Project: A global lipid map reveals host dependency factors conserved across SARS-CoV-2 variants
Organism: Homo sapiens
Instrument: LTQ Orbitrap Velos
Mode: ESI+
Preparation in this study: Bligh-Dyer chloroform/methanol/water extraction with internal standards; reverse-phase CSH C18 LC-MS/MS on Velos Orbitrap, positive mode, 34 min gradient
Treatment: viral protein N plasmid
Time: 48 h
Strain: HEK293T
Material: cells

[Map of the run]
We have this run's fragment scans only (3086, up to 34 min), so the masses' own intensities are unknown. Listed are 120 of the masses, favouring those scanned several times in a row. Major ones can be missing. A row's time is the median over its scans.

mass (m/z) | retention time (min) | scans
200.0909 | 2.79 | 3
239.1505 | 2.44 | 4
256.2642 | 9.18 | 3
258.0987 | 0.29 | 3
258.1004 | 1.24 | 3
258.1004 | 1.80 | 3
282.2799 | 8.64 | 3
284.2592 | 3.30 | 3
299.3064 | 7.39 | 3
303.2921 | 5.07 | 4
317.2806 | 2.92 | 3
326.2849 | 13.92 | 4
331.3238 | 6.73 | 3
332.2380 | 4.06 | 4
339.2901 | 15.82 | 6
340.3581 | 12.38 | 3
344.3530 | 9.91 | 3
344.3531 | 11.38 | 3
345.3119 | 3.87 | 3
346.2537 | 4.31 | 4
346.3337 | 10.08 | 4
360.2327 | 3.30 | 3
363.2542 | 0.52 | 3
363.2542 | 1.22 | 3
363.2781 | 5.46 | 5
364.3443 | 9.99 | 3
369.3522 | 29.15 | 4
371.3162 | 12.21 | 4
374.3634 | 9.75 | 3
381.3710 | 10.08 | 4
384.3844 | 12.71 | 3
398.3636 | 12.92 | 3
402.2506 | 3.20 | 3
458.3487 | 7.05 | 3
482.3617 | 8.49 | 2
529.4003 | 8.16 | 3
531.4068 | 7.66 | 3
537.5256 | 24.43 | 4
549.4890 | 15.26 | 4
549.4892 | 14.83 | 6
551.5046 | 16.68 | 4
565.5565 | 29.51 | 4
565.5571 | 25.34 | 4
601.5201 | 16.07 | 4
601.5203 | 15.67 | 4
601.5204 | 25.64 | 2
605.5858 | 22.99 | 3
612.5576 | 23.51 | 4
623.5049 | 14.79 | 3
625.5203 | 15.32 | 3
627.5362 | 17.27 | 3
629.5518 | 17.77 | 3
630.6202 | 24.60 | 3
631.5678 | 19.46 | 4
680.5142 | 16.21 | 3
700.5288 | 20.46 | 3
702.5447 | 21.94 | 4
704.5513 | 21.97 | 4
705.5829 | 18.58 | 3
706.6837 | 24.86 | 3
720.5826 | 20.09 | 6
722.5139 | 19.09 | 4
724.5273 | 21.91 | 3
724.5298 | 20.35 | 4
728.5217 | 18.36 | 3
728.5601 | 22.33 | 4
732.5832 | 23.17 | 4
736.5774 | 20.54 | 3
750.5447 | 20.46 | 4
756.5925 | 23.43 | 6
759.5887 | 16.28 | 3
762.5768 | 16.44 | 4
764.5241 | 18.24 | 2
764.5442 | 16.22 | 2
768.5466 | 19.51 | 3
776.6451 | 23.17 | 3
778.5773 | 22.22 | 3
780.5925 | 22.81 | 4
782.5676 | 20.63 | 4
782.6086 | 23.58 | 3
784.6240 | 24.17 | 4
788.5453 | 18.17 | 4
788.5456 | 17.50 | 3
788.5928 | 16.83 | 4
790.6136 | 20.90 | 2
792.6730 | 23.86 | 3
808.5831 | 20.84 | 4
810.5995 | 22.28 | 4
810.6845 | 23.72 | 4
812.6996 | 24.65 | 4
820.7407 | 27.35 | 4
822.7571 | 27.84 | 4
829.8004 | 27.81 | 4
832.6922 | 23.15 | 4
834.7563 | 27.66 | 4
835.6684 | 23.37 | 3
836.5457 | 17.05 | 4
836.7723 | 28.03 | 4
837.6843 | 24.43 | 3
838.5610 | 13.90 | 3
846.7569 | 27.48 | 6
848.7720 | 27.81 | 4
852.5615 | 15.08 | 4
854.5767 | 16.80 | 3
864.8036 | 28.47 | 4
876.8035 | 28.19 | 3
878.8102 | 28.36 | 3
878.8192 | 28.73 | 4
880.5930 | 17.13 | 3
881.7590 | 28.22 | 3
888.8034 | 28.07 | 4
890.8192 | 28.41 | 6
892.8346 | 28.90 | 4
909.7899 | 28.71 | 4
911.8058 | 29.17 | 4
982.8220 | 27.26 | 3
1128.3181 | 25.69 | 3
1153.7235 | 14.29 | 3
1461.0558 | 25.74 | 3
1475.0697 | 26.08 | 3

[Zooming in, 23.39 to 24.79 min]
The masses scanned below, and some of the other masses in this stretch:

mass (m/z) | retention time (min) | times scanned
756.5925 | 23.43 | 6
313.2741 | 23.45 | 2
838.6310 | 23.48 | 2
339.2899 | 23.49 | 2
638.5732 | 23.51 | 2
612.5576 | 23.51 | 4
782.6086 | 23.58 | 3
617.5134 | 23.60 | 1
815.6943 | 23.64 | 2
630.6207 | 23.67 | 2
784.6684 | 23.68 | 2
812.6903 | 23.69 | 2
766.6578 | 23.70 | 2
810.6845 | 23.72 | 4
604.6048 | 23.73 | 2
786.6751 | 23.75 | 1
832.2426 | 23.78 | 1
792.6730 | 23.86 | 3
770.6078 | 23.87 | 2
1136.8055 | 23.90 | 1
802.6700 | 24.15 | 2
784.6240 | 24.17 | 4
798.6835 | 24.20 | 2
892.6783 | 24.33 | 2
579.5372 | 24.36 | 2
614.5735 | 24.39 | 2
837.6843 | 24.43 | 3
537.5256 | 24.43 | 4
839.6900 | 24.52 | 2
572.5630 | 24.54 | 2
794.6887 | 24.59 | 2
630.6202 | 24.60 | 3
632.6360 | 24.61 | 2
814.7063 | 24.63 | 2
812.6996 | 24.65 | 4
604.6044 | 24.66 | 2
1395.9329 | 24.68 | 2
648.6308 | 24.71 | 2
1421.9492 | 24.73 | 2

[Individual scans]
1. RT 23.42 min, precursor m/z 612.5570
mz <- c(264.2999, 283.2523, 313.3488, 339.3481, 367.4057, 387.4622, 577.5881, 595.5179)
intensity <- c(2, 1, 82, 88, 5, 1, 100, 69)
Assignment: Tentative composition C37H74NO5+.

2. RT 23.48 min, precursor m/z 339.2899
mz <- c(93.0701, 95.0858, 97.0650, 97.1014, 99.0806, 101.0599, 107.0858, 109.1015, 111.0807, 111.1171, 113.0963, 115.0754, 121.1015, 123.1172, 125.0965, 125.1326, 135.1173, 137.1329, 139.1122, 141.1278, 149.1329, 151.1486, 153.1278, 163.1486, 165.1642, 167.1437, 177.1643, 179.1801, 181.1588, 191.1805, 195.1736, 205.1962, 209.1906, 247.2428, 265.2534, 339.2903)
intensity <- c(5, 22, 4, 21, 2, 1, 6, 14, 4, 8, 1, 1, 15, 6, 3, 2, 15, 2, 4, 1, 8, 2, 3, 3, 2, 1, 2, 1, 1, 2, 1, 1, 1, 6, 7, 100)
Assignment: The ion is C21H39O3+. May be an in-source fragment. Estimated probability 1.00.
Fragment ions:
339.2903: C21H39O3+ (precursor)
265.2534: C18H33O+ loss of C3H6O2
247.2428: C18H31+ loss of C3H8O3
205.1962: C15H25+ loss of C6H14O3
191.1805: C14H23+ loss of C7H16O3
177.1643: C13H21+ loss of C8H18O3
167.1437: C11H19O+ loss of C10H20O2
165.1642: C12H21+ loss of C9H18O3
163.1486: C12H19+ loss of C9H20O3
153.1278: C10H17O+ loss of C11H22O2
151.1486: C11H19+ loss of C10H20O3
149.1329: C11H17+ loss of C10H22O3
139.1122: C9H15O+
137.1329: C10H17+
135.1173: C10H15+
125.1326: C9H17+
125.0965: C8H13O+
123.1172: C9H15+
121.1015: C9H13+
111.1171: C8H15+
111.0807: C7H11O+
109.1015: C8H13+
107.0858: C8H11+
99.0806: C6H11O+
97.1014: C7H13+
97.0650: C6H9O+
95.0858: C7H11+
93.0701: C7H9+

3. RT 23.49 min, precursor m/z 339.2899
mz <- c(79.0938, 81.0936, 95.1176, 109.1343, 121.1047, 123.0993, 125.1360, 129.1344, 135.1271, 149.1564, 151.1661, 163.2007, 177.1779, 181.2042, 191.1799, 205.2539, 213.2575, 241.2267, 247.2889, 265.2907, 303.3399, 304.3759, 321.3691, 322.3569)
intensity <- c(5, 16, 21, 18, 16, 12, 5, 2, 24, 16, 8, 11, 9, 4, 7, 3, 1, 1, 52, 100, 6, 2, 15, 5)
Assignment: The ion is C21H39O3+. May be an in-source fragment. Much of the strong signal is not assigned to this ion.

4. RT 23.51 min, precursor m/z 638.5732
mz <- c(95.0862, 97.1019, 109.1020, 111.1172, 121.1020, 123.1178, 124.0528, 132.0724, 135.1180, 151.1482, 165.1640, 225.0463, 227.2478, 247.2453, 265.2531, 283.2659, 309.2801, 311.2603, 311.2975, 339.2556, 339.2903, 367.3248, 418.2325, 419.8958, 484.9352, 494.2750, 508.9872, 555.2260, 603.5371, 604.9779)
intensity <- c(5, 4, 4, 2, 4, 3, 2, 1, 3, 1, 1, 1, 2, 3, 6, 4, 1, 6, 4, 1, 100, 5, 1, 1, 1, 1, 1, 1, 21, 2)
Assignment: Level 3: DG 18:1_18:1 | C39H72O5 | [M+NH4]+. Chain lengths come from the fragments; sn-positions and double-bond positions are open.
Fragment ions:
603.5371: C39H71O4+ loss of H2O + NH3
339.2903: C21H39O3+
265.2531: C18H33O+
95.0862: C7H11+

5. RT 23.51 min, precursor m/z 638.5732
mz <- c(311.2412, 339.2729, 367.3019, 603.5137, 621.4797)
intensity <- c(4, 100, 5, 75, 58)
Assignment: Tentative composition C39H76NO5+. Much of the strong signal is not assigned to this ion.

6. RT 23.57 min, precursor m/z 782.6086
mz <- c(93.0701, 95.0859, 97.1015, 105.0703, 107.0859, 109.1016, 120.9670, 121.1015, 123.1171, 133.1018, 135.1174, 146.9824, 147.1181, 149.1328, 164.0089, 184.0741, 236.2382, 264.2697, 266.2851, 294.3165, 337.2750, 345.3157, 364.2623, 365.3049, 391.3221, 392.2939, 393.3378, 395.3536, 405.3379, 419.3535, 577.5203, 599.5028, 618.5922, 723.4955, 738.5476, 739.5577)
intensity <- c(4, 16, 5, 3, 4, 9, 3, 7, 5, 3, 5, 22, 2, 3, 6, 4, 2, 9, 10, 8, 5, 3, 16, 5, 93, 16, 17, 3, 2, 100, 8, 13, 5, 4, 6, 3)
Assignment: The ion is C45H85NO7P+. Estimated probability 1.00. Class: Glycerophospholipids.
Fragment ions:
738.5476: C42H77NO7P+ loss of C3H8
577.5203: C37H69O4+
419.3535: C27H47O3+
393.3378: C25H45O3+
392.2939: C20H43NO4P+
391.3221: C25H43O3+
365.3049: C23H41O3+
364.2623: C18H39NO4P+
337.2750: C21H37O3+
294.3165: C20H40N+
266.2851: C18H36N+
264.2697: C18H34N+
135.1174: C10H15+
123.1171: C9H15+
121.1015: C9H13+
109.1016: C8H13+
97.1015: C7H13+
95.0859: C7H11+

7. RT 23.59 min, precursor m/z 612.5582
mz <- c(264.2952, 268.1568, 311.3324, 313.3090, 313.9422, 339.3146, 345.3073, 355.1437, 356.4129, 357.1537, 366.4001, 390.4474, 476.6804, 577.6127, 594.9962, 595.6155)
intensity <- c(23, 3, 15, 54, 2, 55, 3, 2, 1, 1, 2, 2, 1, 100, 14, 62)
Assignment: Tentative composition C37H74NO5+. Much of the strong signal is not assigned to this ion.

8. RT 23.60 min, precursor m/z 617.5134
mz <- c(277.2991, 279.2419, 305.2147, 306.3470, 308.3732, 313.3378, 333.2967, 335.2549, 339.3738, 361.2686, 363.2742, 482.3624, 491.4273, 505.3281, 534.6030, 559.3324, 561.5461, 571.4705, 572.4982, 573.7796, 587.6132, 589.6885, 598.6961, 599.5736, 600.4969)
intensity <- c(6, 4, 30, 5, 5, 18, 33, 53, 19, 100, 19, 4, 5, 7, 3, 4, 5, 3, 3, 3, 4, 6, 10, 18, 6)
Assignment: Tentative composition C37H70NaO5+. This ion alone may not settle the call.

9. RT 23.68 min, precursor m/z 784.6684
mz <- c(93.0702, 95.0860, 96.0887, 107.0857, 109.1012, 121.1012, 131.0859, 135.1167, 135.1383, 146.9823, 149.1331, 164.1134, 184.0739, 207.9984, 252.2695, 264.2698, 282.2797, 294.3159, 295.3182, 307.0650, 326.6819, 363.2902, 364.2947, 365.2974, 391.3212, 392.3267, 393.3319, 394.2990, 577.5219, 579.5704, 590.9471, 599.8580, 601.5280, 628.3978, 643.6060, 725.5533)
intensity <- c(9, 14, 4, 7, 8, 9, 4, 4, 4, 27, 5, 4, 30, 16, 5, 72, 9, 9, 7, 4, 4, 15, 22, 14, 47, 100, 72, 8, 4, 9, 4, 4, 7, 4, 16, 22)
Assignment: Level 3: HexCer 18:1;O2/22:0 | C46H89NO8 | [M+H]+.
Fragment ions:
643.6060: C43H79O3+
391.3212: C25H43O3+
363.2902: C23H39O3+
294.3159: C20H40N+
282.2797: C18H36NO+
264.2698: C18H34N+
252.2695: C17H34N+
149.1331: C11H17+
135.1167: C10H15+
121.1012: C9H13+
109.1012: C8H13+
107.0857: C8H11+
95.0860: C7H11+
93.0702: C7H9+

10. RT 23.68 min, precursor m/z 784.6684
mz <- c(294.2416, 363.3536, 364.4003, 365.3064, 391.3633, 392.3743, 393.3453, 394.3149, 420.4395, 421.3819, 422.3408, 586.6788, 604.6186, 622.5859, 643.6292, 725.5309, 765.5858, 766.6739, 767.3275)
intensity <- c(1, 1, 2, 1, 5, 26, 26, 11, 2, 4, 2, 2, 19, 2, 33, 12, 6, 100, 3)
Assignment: Tentative composition C46H90NO8+. Much of the strong signal is not assigned to this ion.

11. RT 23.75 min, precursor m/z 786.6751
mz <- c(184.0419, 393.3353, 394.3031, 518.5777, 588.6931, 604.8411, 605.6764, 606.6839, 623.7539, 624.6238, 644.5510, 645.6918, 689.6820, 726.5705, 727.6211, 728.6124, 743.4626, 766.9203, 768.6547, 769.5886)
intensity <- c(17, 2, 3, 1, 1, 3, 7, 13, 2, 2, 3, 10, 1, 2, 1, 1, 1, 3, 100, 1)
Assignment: Tentative composition C46H90NO8+. What was isolated is the M+2 isotope of that ion.

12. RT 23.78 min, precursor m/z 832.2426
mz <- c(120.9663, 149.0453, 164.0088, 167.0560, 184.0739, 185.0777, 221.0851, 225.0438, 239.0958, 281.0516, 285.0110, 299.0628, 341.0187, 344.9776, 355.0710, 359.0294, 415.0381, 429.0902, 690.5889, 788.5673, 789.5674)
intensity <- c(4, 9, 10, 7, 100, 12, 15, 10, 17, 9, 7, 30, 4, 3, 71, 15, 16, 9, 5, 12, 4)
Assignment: Likely siloxane background ion. Estimated probability 0.95.

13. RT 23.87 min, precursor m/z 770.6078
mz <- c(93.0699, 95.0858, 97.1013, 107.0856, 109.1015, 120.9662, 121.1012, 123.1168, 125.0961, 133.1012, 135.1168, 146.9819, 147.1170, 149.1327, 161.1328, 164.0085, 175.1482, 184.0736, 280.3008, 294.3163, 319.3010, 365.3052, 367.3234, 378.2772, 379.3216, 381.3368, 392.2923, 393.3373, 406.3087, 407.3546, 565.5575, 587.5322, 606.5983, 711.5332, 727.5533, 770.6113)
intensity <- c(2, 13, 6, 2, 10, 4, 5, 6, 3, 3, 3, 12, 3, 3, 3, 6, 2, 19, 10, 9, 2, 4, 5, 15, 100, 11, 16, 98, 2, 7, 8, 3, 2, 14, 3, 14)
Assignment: C44H85NO7P+; most likely C44H84NO7P as [M+H]+. No structure assigned. Estimated probability 0.97. Class: Glycerophospholipids.
Fragment ions:
770.6113: C44H85NO7P+ (precursor)
711.5332: C41H76O7P+ loss of C3H9N
565.5575: C37H73O3+
407.3546: C26H47O3+
393.3373: C25H45O3+
392.2923: C20H43NO4P+
381.3368: C24H45O3+
379.3216: C24H43O3+
378.2772: C19H41NO4P+
294.3163: C20H40N+
280.3008: C19H38N+
184.0736: C5H15NO4P+
123.1168: C9H15+
121.1012: C9H13+
109.1015: C8H13+
97.1013: C7H13+
95.0858: C7H11+

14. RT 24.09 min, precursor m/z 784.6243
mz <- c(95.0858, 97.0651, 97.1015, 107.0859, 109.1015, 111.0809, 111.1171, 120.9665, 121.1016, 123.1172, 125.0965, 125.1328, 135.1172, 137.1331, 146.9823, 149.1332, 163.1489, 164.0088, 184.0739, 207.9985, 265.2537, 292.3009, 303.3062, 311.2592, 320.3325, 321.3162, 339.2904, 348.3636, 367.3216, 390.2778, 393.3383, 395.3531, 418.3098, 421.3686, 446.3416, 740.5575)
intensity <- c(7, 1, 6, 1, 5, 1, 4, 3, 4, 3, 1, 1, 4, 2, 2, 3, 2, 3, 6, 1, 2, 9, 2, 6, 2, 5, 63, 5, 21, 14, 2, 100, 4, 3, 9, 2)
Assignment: Lipid PE O-40:3 (C45H86NO7P, [M+H]+); chains and positions are not fixed. Estimated probability 0.99.
Fragment ions:
446.3416: C24H49NO4P+
395.3531: C25H47O3+
390.2778: C20H41NO4P+
367.3216: C23H43O3+
348.3636: C24H46N+
339.2904: C21H39O3+
321.3162: C22H41O+
311.2592: C19H35O3+
292.3009: C20H38N+
184.0739: C5H15NO4P+
135.1172: C10H15+
121.1016: C9H13+
109.1015: C8H13+
97.1015: C7H13+
95.0858: C7H11+

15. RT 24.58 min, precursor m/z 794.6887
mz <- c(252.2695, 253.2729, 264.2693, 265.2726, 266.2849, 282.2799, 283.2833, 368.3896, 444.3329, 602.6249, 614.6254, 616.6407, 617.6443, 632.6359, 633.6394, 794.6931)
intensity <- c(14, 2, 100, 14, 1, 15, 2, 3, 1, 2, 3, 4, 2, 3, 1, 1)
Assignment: C48H92NO7+; most likely C48H93NO8 as [M+H-H2O]+. No structure assigned. Estimated probability 0.99. Class: Sphingolipids.
Fragment ions:
794.6931: C48H92NO7+ (precursor)
616.6407: C42H82NO+ loss of C6H10O6
282.2799: C18H36NO+
264.2693: C18H34N+
252.2695: C17H34N+

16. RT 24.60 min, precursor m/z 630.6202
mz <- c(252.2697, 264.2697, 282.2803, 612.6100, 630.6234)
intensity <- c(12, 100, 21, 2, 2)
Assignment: C42H80NO2+; most likely C42H81NO3 as [M+H-H2O]+. No structure assigned. Estimated probability 1.00. Class: Sphingolipids.
Fragment ions:
630.6234: C42H80NO2+ (precursor)
282.2803: C18H36NO+
264.2697: C18H34N+
252.2697: C17H34N+

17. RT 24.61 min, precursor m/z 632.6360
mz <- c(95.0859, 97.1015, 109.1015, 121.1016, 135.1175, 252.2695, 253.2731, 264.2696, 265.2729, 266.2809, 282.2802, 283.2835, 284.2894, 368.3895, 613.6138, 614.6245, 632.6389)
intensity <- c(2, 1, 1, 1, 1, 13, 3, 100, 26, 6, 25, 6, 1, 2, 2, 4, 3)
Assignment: Lipid: Cer 18:1;O2/24:0 (C42H83NO3, [M+H-H2O]+). Double-bond positions are not determined.
Fragment ions:
632.6389: C42H82NO2+ (precursor)
282.2802: C18H36NO+
264.2696: C18H34N+
252.2695: C17H34N+

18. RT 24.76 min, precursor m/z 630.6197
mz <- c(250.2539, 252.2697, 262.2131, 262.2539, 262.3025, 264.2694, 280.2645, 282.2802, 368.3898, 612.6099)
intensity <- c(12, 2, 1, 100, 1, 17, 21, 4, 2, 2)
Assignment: The ion is C42H80NO2+. Estimated probability 1.00. Class: Fatty Acyls.
Fragment ions:
280.2645: C18H34NO+
264.2694: C18H34N+
262.2539: C18H32N+
250.2539: C17H32N+

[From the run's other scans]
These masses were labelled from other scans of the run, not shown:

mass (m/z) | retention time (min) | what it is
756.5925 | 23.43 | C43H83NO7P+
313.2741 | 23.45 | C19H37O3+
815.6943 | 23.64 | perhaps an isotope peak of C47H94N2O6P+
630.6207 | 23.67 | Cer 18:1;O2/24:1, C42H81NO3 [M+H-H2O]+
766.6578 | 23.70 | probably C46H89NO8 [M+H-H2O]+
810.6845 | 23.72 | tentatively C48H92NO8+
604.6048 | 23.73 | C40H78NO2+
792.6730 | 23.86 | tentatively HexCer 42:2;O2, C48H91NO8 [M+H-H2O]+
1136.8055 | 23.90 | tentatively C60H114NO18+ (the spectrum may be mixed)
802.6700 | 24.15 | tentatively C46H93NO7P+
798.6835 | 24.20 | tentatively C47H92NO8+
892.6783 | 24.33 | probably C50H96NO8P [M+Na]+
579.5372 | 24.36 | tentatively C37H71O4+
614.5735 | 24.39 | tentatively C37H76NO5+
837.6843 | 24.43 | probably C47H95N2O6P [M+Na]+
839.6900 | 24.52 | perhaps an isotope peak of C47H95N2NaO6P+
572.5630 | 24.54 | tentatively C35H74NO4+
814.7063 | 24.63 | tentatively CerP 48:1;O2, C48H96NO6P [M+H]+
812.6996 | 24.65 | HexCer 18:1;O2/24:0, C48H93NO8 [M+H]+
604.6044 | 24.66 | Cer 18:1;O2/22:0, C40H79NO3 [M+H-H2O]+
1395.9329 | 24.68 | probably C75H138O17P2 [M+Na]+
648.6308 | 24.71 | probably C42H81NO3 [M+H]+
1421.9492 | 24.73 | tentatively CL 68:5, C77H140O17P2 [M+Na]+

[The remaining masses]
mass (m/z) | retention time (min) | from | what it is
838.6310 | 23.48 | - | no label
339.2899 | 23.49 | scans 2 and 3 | C21H39O3+
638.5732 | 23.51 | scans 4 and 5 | DG 18:1_18:1, C39H72O5 [M+NH4]+
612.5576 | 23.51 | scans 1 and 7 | tentatively C37H74NO5+
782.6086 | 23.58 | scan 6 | C45H85NO7P+
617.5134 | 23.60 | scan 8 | tentatively C37H70NaO5+
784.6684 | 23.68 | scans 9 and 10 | HexCer 18:1;O2/22:0, C46H89NO8 [M+H]+
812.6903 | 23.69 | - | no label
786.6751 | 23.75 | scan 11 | perhaps an isotope peak of C46H90NO8+
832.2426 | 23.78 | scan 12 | probably a siloxane background ion
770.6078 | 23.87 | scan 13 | probably C44H84NO7P [M+H]+
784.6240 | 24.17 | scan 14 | PE O-40:3, C45H86NO7P [M+H]+
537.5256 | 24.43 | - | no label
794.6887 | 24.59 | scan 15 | probably C48H93NO8 [M+H-H2O]+
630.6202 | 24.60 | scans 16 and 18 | probably C42H81NO3 [M+H-H2O]+
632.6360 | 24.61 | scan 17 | Cer 18:1;O2/24:0, C42H83NO3 [M+H-H2O]+